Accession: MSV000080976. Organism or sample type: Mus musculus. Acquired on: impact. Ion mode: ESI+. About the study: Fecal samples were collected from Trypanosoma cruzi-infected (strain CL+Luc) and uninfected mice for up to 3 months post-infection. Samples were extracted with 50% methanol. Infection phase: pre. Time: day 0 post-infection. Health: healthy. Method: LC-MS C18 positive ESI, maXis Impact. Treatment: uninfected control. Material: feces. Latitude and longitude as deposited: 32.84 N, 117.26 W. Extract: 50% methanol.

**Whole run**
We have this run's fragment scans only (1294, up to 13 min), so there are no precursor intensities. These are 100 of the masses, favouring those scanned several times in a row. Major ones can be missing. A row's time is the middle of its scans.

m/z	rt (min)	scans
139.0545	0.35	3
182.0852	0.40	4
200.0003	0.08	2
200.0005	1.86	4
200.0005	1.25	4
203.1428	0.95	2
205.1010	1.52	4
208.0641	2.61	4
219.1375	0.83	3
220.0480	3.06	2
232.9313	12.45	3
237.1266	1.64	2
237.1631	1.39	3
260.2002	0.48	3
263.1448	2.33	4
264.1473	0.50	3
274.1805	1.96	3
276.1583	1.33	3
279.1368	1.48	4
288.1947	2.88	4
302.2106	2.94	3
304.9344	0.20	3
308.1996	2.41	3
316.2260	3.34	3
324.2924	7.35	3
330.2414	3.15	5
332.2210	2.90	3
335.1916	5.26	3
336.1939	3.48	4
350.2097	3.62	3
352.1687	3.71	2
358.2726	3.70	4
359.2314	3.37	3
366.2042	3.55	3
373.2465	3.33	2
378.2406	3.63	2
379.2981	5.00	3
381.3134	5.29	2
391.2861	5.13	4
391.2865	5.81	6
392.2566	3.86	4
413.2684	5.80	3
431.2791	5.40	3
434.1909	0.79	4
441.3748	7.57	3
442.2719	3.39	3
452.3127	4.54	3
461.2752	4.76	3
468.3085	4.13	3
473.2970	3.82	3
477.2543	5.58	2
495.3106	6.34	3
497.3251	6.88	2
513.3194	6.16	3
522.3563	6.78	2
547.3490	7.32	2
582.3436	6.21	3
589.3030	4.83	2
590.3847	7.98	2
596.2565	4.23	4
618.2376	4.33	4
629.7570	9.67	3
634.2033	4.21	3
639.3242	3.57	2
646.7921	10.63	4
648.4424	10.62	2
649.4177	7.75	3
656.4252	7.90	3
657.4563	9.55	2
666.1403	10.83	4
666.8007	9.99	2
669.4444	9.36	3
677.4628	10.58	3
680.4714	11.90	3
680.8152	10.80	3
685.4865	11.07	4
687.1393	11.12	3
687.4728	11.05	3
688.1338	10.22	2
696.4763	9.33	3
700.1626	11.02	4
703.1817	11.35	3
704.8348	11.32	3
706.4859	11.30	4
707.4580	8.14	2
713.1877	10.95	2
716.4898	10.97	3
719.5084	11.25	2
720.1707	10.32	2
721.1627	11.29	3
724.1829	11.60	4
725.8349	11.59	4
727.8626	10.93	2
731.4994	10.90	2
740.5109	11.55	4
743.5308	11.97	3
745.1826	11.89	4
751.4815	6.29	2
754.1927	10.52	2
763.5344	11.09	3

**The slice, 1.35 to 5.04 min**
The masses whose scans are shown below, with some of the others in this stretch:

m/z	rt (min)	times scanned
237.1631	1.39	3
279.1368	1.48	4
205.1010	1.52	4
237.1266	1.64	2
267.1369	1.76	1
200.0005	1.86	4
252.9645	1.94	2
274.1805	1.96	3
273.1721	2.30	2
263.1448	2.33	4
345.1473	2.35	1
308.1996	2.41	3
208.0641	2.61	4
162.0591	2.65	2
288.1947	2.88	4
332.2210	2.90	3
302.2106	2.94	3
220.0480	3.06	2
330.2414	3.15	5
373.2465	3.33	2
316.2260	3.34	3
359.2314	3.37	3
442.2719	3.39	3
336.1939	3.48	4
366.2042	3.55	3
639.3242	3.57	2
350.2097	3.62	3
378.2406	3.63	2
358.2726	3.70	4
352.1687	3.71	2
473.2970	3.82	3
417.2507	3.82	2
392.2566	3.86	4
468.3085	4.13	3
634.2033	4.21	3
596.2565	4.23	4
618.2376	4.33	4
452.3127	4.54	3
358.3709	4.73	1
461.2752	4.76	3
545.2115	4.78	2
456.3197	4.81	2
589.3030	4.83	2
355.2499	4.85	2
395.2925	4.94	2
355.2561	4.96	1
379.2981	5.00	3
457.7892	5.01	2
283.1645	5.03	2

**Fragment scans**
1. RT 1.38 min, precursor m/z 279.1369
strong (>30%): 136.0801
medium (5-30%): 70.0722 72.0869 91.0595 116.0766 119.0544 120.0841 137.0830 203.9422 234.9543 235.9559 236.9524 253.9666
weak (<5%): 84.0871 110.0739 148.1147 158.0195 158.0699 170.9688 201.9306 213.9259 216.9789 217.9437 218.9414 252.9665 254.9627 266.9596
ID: Ion formula probably C14H19N2O4+. A better scan would help confirm this. Some main peaks are unassigned, so the spectrum may be mixed.

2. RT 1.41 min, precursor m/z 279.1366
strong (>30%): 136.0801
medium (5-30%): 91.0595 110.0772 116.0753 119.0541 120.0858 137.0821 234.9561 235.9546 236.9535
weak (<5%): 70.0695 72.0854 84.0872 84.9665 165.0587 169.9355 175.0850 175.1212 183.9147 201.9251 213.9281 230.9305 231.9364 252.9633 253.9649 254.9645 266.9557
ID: Ion formula probably C14H19N2O4+. A better scan would help confirm this. Some main peaks are unassigned, so the spectrum may be mixed.

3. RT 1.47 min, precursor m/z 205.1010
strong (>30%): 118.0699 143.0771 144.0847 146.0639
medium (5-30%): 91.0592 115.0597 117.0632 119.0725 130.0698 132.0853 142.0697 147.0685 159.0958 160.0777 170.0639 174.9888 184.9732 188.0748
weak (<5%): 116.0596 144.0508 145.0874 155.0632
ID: Likely formula C11H12N2O2 ([M+H]+, ion C11H13N2O2+). Some main peaks are unassigned, so the spectrum may be mixed.

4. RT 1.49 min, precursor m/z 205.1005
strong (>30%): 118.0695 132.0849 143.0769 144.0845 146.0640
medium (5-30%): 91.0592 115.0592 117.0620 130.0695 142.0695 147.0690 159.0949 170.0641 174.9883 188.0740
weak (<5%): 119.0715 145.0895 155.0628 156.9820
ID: Likely formula C11H12N2O2 ([M+H]+, ion C11H13N2O2+). Some main peaks are unassigned, so the spectrum may be mixed.

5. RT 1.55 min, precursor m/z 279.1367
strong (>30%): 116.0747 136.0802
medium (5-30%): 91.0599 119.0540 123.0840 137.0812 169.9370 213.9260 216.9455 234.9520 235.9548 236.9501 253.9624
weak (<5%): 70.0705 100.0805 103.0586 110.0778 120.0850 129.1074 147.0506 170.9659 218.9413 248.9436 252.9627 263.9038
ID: Ion formula probably C14H19N2O4+. A better scan would help confirm this. Some main peaks are unassigned, so the spectrum may be mixed.

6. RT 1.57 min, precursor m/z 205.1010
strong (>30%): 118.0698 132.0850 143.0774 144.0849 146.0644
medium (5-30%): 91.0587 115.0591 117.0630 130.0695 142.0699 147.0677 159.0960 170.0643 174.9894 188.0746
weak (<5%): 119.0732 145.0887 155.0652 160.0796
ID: Likely formula C11H12N2O2 ([M+H]+, ion C11H13N2O2+). Some main peaks are unassigned, so the spectrum may be mixed.

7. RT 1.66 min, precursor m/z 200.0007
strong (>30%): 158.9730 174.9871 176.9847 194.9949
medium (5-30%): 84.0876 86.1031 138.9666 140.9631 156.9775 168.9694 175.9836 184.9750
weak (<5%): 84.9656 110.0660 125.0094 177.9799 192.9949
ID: Reads as inorganic or metal-containing ion. Estimated probability 0.80.

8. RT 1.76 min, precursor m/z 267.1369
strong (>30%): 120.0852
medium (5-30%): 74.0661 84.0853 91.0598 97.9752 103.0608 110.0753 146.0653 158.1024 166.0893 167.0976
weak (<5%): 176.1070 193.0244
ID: Ion formula probably C13H19N2O4+. A better scan would help confirm this. Some main peaks are unassigned, so the spectrum may be mixed.

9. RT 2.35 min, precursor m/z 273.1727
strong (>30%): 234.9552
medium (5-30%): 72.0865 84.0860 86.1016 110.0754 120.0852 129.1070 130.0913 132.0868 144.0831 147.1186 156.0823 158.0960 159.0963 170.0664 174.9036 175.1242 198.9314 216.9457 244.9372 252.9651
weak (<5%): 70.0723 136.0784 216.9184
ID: Not annotated.

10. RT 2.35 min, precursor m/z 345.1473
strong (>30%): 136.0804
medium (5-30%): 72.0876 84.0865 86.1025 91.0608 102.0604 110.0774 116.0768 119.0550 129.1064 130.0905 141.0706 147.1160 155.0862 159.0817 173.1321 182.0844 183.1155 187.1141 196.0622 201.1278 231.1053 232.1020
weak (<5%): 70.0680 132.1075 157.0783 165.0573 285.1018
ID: Ion formula C18H21N2O5+; adduct and structure open. Some main peaks are unassigned, so the spectrum may be mixed.

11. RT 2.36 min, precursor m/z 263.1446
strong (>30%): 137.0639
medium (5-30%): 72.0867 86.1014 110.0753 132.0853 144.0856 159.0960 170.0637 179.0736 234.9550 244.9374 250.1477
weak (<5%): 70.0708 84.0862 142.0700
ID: Tentative formulas, best first: C11H23N2O3S+, score 0.17.

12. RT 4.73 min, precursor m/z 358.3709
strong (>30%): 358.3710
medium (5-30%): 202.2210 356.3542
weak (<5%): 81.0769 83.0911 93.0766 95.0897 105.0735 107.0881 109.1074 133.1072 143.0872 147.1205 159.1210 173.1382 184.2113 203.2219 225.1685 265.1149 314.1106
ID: Ion formula C22H48NO2+; adduct and structure open. A better scan would help confirm this.

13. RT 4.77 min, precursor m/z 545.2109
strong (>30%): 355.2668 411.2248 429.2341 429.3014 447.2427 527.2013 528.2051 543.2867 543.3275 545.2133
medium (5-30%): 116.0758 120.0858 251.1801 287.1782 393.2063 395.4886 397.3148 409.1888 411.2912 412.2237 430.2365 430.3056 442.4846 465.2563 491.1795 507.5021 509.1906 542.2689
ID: Losses from the precursor: H2O to 527.2013, 2 H2O to 509.1906, 3 H2O to 491.1795, SO3 to 465.2563.

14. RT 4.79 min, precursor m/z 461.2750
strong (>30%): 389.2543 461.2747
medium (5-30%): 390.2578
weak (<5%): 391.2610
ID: Likely formula C21H42O9 ([M+Na]+, ion C21H42NaO9+). Estimated probability 0.78.
Chance of each structure for C21H42O9 [M+Na]+: CC(O)COC(C)COC(C)COC(C)COC(C)COC(C)COCCC(=O)O: 24% | CC(O)COC(C)COC(C)COC(C)COC(C)COC(C)COC(C)C(=O)O (in silico): 11% | something else: 65%

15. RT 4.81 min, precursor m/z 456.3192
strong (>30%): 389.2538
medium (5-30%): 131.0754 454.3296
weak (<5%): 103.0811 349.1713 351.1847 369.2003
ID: Comes out with scan 14, and the two masses fit one molecule, C21H42O9, as [M+Na]+ there and [M+NH4]+ here. So this ion is probably C21H46NO9+.
Peak assignments: 389.2538 C20H37O7+

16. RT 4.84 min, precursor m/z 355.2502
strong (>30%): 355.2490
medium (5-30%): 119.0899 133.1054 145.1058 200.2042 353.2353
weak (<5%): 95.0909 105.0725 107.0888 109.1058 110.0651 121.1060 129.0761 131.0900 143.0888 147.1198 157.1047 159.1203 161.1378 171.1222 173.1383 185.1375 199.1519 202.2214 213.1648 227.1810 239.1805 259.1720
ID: Ion formula probably C20H35O5+.

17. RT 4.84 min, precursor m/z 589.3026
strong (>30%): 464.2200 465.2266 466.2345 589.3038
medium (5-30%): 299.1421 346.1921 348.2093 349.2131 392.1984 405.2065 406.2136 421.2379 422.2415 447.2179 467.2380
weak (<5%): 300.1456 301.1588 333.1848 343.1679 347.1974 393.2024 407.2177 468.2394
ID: Likely formula C33H40N4O6 ([M+H]+, ion C33H41N4O6+). Estimated probability 0.87. Likely class: Tetrapyrroles and derivatives.
Peak assignments: 343.1679 C19H23N2O4+ | 346.1921 C22H24N3O+ | 348.2093 C22H26N3O+ | 392.1984 C23H26N3O3+ (loss of C10H15NO3) | 406.2136 C24H28N3O3+ (loss of C9H13NO3) | 447.2179 C28H31O5+ (loss of C5H10N4O) | 464.2200 C26H30N3O5+ (loss of C7H11NO) | 465.2266 C28H33O6+ (loss of C5H8N4) | 466.2345 C26H32N3O5+ (loss of C7H9NO) | 589.3038 precursor
Chance of each structure for C33H40N4O6 [M+H]+: CC=C1C(=CC2=NC(=Cc3[nH]c(CC4NC(=O)C(CC)=C4C)c(C)c3CCC(=O)O)C(CCC(=O)O)=C2C)NC(=O)C1C (in silico): 13% | something else: 87%

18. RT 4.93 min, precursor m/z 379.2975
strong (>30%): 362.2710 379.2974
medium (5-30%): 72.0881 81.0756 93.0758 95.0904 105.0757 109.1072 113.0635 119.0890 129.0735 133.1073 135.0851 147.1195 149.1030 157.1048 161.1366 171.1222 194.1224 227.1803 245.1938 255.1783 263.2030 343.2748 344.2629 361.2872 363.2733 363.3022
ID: Ion formula probably C22H39N2O3+.

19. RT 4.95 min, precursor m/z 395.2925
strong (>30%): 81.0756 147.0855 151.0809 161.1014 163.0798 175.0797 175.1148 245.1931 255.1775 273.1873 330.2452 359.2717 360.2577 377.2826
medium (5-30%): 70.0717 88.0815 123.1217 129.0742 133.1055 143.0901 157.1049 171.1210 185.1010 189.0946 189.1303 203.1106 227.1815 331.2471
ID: Losses from the precursor: H2O to 377.2826, H2O + NH3 to 360.2577, 2 H2O to 359.2717.

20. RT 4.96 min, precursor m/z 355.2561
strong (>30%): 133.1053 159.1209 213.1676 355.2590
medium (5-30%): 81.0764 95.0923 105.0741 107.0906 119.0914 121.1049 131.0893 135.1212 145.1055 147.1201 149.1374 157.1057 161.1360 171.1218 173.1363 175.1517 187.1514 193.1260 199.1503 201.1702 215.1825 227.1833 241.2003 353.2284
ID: Tentative formulas, best first: C18H35N4OS+, score 0.25.

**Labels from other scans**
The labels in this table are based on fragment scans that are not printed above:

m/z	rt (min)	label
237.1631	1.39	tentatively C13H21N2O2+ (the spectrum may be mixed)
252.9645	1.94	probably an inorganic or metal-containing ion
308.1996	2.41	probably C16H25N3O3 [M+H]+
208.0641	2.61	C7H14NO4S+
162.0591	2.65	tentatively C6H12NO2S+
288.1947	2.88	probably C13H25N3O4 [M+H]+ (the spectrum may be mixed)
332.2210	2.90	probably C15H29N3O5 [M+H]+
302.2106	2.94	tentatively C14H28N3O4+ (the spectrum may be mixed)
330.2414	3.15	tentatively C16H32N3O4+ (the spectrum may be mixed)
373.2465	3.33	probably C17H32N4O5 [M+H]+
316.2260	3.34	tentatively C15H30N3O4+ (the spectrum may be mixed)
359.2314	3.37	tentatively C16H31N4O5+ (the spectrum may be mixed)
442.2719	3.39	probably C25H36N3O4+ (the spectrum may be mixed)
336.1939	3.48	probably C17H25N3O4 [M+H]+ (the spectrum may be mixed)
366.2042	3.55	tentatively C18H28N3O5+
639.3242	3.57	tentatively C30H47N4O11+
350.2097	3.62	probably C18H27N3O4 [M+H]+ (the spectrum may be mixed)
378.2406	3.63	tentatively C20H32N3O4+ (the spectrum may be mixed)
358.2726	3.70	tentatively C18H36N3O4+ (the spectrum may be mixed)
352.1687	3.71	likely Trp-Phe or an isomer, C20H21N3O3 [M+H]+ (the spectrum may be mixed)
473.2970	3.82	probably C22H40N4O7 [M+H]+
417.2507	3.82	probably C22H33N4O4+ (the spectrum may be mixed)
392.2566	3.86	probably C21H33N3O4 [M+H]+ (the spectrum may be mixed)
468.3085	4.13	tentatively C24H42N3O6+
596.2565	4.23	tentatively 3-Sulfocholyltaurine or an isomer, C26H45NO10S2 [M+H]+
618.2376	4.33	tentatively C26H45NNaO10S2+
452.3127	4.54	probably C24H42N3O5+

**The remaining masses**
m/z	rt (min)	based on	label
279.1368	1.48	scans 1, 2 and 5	tentatively C14H19N2O4+ (the spectrum may be mixed)
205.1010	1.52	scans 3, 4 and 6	probably C11H12N2O2 [M+H]+ (the spectrum may be mixed)
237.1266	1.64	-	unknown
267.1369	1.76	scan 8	tentatively C13H19N2O4+ (the spectrum may be mixed)
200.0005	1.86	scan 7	probably an inorganic or metal-containing ion
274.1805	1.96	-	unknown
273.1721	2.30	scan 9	unknown
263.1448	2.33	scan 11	unknown
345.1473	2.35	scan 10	probably C18H21N2O5+ (the spectrum may be mixed)
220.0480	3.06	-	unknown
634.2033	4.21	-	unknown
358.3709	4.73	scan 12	probably C22H48NO2+
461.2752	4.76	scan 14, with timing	probably [M+Na]+ of the molecule that gives 456.3197 (C21H42O9)
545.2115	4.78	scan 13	unknown
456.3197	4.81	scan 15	probably C21H42O9 [M+NH4]+
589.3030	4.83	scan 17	probably C33H40N4O6 [M+H]+
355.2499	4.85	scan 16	tentatively C20H35O5+
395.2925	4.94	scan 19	unknown
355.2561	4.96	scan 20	unknown
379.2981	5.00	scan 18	tentatively C22H39N2O3+
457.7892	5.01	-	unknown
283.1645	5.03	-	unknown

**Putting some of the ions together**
- At 4.81 min, 2 masses probably come from one molecule, C21H42O9: 456.3197 [M+NH4]+ and 461.2752 [M+Na]+.